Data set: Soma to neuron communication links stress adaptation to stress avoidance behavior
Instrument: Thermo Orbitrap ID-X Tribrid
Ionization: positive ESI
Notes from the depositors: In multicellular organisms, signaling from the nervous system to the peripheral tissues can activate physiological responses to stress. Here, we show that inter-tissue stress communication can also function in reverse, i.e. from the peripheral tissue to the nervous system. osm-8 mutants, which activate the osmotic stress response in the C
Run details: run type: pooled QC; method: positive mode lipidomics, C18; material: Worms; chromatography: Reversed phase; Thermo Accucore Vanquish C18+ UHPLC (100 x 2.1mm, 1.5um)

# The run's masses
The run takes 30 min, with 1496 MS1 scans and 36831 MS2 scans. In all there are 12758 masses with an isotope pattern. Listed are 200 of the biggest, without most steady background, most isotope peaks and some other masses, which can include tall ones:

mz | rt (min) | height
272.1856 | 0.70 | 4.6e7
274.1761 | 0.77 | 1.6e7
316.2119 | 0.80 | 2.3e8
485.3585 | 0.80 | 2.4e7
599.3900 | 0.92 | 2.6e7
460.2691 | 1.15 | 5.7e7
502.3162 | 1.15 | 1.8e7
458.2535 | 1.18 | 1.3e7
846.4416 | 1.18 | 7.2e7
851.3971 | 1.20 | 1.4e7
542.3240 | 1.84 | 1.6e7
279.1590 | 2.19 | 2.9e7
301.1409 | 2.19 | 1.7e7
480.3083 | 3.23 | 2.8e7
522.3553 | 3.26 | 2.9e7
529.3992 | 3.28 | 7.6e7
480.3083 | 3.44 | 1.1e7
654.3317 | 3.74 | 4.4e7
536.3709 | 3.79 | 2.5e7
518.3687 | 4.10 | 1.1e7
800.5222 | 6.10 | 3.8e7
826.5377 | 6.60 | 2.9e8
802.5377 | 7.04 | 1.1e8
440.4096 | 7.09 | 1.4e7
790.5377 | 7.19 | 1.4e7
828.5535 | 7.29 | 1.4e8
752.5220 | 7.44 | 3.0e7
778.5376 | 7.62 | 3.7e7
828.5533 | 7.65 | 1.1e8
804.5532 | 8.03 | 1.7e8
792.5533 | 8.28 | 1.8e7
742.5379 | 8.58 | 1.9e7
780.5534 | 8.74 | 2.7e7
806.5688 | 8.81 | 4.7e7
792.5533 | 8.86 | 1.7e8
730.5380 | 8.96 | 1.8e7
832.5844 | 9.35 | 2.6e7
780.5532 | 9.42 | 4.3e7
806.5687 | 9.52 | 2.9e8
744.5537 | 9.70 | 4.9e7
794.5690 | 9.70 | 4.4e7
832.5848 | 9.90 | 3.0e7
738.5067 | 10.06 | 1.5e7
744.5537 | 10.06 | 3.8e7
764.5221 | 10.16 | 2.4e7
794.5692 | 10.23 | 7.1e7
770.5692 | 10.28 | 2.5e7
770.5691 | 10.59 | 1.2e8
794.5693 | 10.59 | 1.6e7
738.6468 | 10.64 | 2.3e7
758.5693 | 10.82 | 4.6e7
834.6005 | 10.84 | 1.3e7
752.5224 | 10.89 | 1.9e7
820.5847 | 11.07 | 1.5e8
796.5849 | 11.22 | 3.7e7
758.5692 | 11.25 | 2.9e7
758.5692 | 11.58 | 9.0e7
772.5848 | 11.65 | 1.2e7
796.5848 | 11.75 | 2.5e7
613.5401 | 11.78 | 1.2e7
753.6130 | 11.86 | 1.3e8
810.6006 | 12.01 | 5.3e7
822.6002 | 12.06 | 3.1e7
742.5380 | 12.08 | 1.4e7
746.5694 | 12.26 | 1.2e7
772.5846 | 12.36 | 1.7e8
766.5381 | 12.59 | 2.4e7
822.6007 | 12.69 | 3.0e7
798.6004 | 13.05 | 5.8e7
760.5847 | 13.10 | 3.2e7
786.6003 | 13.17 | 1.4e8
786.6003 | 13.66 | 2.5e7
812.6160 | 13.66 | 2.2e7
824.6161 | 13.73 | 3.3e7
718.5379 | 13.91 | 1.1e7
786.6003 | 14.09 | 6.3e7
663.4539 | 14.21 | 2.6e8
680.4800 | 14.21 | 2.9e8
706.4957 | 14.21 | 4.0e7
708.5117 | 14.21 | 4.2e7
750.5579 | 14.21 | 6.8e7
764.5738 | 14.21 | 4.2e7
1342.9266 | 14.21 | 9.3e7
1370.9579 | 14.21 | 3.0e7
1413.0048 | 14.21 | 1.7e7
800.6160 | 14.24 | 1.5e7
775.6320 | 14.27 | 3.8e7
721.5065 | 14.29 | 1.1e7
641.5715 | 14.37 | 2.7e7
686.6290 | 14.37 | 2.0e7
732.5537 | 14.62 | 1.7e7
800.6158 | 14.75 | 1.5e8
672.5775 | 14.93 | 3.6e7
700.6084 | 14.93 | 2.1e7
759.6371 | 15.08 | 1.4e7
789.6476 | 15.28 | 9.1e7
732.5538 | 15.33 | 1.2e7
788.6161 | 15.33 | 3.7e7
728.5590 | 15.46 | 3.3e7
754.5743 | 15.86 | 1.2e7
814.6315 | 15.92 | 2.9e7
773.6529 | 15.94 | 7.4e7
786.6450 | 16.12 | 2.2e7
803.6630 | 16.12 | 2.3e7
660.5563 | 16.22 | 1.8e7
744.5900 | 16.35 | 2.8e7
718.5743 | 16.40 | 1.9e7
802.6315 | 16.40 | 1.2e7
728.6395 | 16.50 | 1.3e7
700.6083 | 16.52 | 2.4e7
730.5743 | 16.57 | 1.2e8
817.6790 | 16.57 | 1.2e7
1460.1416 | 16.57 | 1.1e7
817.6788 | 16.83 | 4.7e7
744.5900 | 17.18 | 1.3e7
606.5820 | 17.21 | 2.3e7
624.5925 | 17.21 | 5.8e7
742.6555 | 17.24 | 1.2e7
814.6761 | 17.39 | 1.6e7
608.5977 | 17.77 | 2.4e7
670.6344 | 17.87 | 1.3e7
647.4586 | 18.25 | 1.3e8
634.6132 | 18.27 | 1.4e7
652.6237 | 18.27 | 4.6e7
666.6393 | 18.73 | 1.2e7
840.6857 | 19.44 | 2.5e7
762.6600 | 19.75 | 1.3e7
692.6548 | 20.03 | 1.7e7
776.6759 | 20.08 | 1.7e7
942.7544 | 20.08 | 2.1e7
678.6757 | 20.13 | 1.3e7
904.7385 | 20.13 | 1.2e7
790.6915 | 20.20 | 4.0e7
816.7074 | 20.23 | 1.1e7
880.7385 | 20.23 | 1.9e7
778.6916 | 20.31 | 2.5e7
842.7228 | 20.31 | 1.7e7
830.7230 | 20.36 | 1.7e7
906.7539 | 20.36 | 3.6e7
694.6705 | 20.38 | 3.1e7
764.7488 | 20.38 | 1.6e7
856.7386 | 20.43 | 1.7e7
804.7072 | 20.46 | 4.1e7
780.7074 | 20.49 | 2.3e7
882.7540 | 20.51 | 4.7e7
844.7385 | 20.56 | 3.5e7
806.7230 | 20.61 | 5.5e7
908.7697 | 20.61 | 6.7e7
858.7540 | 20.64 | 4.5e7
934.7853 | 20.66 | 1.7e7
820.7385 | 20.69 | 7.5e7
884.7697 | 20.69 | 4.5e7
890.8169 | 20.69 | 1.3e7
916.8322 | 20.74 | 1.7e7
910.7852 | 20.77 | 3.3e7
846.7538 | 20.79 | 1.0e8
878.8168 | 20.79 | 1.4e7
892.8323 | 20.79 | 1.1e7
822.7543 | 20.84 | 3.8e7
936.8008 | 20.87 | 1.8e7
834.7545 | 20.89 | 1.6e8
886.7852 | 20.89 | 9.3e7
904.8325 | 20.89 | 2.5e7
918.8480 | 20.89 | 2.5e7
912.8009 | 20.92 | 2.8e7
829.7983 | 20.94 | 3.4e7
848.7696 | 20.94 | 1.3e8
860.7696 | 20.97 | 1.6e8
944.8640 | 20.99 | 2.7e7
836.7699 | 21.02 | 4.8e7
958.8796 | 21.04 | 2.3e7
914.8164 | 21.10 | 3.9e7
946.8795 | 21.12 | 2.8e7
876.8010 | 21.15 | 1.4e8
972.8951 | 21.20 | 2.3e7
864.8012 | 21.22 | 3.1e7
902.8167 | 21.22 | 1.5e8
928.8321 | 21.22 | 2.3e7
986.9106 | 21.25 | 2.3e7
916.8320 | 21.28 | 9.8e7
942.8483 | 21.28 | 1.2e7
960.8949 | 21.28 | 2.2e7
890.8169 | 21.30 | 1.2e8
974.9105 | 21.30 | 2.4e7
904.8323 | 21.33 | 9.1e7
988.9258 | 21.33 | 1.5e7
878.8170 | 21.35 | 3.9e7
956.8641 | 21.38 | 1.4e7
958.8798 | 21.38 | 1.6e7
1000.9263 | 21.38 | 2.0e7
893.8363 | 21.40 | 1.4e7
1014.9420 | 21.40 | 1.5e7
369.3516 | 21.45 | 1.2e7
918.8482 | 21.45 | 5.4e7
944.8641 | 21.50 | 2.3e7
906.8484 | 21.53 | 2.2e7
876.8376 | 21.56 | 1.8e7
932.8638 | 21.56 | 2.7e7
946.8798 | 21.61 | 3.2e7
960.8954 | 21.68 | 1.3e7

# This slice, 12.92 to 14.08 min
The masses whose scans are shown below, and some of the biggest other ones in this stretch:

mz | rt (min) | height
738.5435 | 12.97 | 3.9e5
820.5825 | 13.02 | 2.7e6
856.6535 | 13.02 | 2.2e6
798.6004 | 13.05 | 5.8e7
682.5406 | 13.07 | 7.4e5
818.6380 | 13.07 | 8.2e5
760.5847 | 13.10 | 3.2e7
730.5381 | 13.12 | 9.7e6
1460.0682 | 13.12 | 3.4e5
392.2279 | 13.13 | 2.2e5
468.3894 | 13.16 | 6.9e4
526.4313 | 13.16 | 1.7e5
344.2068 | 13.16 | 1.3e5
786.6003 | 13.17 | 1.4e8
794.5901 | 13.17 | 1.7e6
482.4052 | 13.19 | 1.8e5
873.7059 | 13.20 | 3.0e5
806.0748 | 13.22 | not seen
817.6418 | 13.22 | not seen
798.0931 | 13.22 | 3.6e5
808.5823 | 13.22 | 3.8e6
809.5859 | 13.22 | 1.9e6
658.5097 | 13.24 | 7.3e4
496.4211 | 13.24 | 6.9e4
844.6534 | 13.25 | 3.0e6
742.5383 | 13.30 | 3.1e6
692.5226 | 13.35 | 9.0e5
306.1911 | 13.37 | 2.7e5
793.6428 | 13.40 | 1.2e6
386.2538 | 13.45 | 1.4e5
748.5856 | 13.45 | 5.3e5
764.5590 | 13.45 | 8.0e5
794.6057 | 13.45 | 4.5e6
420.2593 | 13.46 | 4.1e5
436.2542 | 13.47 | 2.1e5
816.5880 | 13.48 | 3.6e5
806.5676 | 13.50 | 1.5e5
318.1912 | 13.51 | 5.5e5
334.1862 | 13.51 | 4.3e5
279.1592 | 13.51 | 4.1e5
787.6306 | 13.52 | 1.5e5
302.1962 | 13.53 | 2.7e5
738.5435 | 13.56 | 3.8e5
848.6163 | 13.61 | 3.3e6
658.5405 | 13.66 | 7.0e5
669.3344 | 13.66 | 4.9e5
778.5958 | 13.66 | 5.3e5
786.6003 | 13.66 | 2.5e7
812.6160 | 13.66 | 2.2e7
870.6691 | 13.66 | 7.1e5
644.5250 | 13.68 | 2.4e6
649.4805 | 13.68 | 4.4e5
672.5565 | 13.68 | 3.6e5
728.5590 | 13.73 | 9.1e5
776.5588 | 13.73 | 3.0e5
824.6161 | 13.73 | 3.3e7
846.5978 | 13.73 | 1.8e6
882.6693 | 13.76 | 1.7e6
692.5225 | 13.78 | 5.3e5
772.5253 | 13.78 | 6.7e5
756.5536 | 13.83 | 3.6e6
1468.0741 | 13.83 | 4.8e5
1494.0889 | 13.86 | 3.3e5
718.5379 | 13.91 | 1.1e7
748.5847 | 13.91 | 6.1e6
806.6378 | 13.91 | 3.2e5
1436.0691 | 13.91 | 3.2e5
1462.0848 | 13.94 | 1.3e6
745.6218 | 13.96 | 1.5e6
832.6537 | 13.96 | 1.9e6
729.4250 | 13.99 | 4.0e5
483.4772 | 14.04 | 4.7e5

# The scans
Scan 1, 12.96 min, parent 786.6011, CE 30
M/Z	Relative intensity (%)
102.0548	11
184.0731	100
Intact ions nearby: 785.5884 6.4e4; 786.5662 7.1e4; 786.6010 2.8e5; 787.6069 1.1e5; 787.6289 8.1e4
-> PC 36:2, C44H84NO8P, [M+H]+; phosphatidylcholine by its class-specific fragments.

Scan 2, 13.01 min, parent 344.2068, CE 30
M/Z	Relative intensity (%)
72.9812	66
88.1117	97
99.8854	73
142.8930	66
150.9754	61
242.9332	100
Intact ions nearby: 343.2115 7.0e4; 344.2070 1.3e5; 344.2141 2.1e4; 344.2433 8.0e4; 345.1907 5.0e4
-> Best ion formula, uncertain: C17H30NO6+. This ion alone may not settle the call. Much of the strong signal is not assigned to this ion. The spectrum may be mixed.

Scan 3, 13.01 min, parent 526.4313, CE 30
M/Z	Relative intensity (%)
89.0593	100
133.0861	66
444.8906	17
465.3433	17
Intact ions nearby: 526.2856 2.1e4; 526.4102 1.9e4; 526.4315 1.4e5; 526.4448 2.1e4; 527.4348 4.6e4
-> C27H60NO8+; most likely C27H56O8 as [M+NH4]+. No structure assigned. A better scan would help confirm this.
Ranked candidates for C27H56O8 [M+NH4]+: CCCCCCCCCCCCCOCCOCCOCCOCCOCCOCCOCCO, p=0.21; CCCCCCCCCCCC(C)OCCOCCOCCOCCOCCOCCOCCO (in silico), p=0.05; something else, p=0.74

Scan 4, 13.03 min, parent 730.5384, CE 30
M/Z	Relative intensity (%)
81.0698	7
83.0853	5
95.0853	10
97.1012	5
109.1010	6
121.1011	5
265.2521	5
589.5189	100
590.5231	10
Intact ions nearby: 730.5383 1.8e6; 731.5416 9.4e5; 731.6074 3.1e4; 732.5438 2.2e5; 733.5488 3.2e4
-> PE 35:2, C40H76NO8P, [M+H]+; phosphatidylethanolamine by its class-specific fragments.

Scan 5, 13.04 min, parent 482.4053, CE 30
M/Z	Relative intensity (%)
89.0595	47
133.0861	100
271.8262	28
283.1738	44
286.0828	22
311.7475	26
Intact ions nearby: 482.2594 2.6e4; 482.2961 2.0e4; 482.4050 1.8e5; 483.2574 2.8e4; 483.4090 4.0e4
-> C25H56NO7+; most likely C25H52O7 as [M+NH4]+. No structure assigned. A better scan would help confirm this.

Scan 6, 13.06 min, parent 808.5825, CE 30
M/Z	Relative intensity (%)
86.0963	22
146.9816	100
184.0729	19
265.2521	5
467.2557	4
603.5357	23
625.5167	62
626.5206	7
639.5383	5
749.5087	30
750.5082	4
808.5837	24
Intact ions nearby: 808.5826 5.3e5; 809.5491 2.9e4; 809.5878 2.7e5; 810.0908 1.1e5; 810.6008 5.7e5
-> C44H84NNaO8P+; most likely C44H84NO8P as [M+Na]+. No structure assigned.

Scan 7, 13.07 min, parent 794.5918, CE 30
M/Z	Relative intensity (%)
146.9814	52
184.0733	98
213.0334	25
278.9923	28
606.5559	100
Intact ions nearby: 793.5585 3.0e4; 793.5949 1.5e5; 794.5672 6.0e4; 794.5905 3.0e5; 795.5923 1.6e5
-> Best ion formula, uncertain: C42H85NO10P+. Likely class: Glycerophospholipids. A better scan would help confirm this.

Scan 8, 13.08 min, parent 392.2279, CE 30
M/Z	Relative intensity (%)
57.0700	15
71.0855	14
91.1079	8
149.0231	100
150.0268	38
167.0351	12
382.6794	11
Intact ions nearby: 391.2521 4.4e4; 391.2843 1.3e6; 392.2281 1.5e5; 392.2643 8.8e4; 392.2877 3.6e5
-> Best ion formula, uncertain: C18H34NO8+. This spectrum alone may not be enough to confirm it. The spectrum may be mixed.

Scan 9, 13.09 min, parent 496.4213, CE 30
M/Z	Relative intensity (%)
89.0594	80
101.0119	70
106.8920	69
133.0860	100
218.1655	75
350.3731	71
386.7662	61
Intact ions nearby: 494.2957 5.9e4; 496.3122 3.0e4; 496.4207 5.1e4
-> Composition C26H58NO7+; not identified further. A better scan would help confirm this.

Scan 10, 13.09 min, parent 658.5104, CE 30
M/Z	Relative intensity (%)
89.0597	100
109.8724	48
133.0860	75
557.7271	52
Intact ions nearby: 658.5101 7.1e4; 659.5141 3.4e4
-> C33H72NO11+; most likely C33H68O11 as [M+NH4]+. No structure assigned.
Ranked candidates for C33H68O11 [M+NH4]+: C13-Alcohol-10-ethoxylate, CCCCCCCCCCCCCOCCOCCOCCOCCOCCOCCOCCOCCOCCOCCO, p=0.18; something else, p=0.82

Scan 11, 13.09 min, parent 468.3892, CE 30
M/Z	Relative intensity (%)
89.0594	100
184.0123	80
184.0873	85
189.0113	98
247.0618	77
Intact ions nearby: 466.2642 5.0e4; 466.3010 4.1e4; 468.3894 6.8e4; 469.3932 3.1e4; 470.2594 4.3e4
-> Best ion formula, uncertain: C24H54NO7+. A better scan would help confirm this.

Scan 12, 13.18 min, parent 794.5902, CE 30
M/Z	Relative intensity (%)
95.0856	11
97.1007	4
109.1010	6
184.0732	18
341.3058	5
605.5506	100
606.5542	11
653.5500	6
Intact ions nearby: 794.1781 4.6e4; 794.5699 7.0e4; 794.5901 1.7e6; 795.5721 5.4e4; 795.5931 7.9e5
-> Lipid: PG 36:1 (C42H81O10P, [M+NH4]+).

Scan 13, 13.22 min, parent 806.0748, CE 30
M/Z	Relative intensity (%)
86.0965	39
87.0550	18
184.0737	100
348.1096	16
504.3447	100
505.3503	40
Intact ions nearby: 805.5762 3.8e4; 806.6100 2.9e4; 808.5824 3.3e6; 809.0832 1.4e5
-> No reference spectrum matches. Formula: undetermined. By mass alone: 87.0550 C3H7N2O+, 86.0965 C5H12N+.

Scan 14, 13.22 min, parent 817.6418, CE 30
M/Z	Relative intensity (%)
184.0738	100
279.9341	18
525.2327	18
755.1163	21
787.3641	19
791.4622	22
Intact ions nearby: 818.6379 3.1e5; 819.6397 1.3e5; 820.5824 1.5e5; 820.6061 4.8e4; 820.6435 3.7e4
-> Best ion formula, uncertain: C45H90N2O8P+.

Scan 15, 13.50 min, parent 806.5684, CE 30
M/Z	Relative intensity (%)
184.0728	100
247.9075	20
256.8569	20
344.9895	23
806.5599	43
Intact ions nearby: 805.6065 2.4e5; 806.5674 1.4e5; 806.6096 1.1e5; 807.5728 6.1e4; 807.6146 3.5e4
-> Composition C44H82NNaO8P+; not identified further. This ion alone may not settle the call.

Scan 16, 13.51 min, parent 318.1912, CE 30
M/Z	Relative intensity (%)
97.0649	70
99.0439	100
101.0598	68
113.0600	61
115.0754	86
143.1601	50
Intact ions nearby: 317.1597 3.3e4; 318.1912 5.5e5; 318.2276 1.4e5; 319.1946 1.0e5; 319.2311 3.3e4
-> C15H28NO6+; most likely C15H24O6 as [M+NH4]+. No structure assigned.

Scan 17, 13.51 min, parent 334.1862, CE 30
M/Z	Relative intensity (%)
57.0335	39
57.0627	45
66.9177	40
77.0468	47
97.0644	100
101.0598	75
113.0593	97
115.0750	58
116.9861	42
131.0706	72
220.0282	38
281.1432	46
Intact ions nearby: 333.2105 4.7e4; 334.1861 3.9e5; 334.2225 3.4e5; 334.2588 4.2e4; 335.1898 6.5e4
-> Composition C15H28NO7+; not identified further. A better scan would help confirm this.

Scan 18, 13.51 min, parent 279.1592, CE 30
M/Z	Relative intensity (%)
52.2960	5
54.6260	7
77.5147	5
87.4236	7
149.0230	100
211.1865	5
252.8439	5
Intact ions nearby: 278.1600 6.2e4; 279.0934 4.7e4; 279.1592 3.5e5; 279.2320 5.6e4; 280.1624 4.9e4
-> Best ion formula, uncertain: C16H23O4+.
Ranked candidates for C16H22O4 [M+H]+: Dibutyl phthalate, CCCCOC(=O)c1ccccc1C(=O)OCCCC, p=0.26; Diisobutyl phthalate, CC(C)COC(=O)c1ccccc1C(=O)OCC(C)C, p=0.06; Octyl hydrogen phthalate, CCCCCCCCOC(=O)c1ccccc1C(=O)O, p=0.04; MEHP, CCCCC(CC)COC(=O)c1ccccc1C(=O)O, p=0.03; something else, p=0.61

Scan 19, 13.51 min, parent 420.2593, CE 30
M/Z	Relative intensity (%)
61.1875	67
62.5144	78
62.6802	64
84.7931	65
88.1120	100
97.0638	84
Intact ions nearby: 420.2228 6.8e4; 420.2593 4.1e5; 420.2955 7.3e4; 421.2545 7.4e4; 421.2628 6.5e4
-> Best ion formula, uncertain: C20H38NO8+. A better scan would help confirm this. Much of the strong signal is not assigned to this ion.

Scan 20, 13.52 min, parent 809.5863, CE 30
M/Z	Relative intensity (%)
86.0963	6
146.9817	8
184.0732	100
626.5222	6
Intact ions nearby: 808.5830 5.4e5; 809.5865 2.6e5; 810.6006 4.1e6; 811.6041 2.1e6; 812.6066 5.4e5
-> Best ion formula, uncertain: C44H84NNaO8P+. Likely class: Glycerophospholipids. The selected precursor is its M+1 isotope peak.

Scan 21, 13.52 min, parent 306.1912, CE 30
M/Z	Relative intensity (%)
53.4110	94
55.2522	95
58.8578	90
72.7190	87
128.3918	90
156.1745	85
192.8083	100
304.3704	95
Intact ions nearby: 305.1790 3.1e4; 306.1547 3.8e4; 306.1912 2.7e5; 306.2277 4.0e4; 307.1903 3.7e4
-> Best ion formula, uncertain: C14H28NO6+. A better scan would help confirm this. Much of the strong signal is not assigned to this ion.

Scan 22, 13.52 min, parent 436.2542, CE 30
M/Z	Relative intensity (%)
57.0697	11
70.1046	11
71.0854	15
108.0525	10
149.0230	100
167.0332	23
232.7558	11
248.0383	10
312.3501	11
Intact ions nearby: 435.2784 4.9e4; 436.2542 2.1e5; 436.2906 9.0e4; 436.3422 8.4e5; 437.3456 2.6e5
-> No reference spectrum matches. Formula: undetermined. By mass alone: 71.0854 C5H11+, 57.0697 C4H9+. The spectrum may be mixed.

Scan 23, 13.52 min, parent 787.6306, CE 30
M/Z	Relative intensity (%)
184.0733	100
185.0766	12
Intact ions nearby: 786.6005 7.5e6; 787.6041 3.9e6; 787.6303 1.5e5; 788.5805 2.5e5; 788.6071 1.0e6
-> Best ion formula, uncertain: C44H88N2O7P+. The spectrum may be mixed.

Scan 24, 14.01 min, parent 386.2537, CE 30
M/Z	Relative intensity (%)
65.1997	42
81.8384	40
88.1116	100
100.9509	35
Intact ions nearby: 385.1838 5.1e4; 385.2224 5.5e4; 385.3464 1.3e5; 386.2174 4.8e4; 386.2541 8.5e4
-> Best ion formula, uncertain: C20H36NO6+. A better scan would help confirm this. Much of the strong signal is not assigned to this ion. The spectrum may be mixed.

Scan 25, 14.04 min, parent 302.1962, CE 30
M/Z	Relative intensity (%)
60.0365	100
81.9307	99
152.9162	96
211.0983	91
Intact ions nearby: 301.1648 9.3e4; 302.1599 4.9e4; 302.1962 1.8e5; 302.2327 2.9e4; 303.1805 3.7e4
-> Best ion formula, uncertain: C15H28NO5+. A better scan would help confirm this. Much of the strong signal is not assigned to this ion.

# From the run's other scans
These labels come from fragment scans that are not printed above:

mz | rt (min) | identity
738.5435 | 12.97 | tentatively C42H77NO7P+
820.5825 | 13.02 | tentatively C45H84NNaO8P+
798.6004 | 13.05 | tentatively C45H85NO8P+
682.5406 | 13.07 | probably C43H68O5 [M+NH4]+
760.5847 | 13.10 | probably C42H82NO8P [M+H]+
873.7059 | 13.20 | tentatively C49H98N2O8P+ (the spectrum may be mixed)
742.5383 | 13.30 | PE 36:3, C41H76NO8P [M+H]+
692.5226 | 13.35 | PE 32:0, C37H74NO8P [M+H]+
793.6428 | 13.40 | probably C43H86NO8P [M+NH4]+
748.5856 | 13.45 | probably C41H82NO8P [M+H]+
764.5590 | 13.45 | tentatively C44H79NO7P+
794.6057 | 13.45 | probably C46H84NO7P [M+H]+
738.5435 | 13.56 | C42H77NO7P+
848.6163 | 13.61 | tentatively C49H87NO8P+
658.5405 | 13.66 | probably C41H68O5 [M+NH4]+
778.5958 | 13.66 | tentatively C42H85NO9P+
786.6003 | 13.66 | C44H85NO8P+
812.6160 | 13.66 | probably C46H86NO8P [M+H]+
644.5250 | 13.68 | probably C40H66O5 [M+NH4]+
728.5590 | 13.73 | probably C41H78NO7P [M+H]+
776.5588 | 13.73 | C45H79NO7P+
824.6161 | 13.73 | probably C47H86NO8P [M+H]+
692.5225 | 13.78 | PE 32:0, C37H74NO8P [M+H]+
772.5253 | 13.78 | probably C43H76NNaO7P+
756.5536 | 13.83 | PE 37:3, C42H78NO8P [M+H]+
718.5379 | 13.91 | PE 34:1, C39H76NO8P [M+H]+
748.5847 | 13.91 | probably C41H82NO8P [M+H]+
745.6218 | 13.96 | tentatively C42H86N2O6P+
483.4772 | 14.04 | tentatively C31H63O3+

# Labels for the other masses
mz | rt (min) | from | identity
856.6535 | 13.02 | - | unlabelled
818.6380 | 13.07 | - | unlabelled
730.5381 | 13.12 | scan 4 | PE 35:2, C40H76NO8P [M+H]+
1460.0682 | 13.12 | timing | probably [2M+H]+ of the molecule that gives 730.5381 (PE 35:2)
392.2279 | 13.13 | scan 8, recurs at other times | tentatively C18H34NO8+ (the spectrum may be mixed) (perhaps background, or a peak's tail)
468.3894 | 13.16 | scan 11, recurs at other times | tentatively C24H54NO7+ (perhaps background, or a peak's tail)
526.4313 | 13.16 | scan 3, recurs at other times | probably C27H56O8 [M+NH4]+ (perhaps background, or a peak's tail)
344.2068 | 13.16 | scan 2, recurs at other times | tentatively C17H30NO6+ (the spectrum may be mixed) (perhaps background, or a peak's tail)
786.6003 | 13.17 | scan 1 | PC 36:2, C44H84NO8P [M+H]+
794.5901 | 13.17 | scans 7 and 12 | PG 36:1 or its isomer BMP, C42H81O10P [M+NH4]+
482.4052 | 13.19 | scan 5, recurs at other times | probably C25H52O7 [M+NH4]+ (perhaps background, or a peak's tail)
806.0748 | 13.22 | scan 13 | unlabelled
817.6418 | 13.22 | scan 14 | tentatively C45H90N2O8P+ (not in the survey scan, so doubtful)
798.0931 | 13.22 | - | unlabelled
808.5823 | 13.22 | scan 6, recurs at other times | probably C44H84NO8P [M+Na]+ (perhaps background, or a peak's tail)
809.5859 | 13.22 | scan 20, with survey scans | probably an isotope peak of 808.5823
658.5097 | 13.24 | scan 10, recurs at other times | probably C33H68O11 [M+NH4]+ (perhaps background, or a peak's tail)
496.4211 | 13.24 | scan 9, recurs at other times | probably C26H58NO7+ (perhaps background, or a peak's tail)
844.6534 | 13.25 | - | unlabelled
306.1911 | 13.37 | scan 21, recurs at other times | tentatively C14H28NO6+ (the spectrum may be mixed) (perhaps background, or a peak's tail)
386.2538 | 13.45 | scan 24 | tentatively C20H36NO6+ (the spectrum may be mixed)
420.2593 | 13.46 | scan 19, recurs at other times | tentatively C20H38NO8+ (the spectrum may be mixed) (perhaps background, or a peak's tail)
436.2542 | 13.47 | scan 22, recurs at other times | unlabelled (perhaps background, or a peak's tail)
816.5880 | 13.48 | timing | probably [M+Na]+ of the molecule that gives 794.6057 (C46H84NO7P)
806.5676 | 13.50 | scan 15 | probably C44H82NNaO8P+
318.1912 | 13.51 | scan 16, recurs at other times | probably C15H24O6 [M+NH4]+ (perhaps background, or a peak's tail)
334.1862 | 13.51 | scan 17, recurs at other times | probably C15H28NO7+ (perhaps background, or a peak's tail)
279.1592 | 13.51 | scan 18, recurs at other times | tentatively C16H23O4+ (perhaps background, or a peak's tail)
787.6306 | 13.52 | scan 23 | tentatively C44H88N2O7P+ (the spectrum may be mixed)
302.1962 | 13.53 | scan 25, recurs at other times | tentatively C15H28NO5+ (the spectrum may be mixed) (perhaps background, or a peak's tail)
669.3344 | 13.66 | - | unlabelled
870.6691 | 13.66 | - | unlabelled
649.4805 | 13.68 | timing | probably [M+Na]+ of the molecule that gives 644.5250 (C40H66O5)
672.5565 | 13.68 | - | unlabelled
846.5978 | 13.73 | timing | probably [M+Na]+ of the molecule that gives 824.6161 (C47H86NO8P)
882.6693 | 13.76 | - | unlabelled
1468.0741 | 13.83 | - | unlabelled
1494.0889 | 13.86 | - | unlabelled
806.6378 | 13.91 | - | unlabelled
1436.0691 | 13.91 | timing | probably [2M+H]+ of the molecule that gives 718.5379 (PE 34:1)
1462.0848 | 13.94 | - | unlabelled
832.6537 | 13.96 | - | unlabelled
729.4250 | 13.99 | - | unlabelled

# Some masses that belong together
- At 13.12 min, 2 masses probably come from one molecule, PE 35:2 (C40H76NO8P): 730.5381 [M+H]+ and 1460.0682 [2M+H]+.
- At 13.45 min, 2 masses probably come from one molecule, C46H84NO7P: 794.6057 [M+H]+ and 816.5880 [M+Na]+.
- At 13.68 min, 2 masses probably come from one molecule, C40H66O5: 644.5250 [M+NH4]+ and 649.4805 [M+Na]+.
- At 13.73 min, 2 masses probably come from one molecule, C47H86NO8P: 824.6161 [M+H]+ and 846.5978 [M+Na]+.
- At 13.91 min, 2 masses probably come from one molecule, PE 34:1 (C39H76NO8P): 718.5379 [M+H]+ and 1436.0691 [2M+H]+.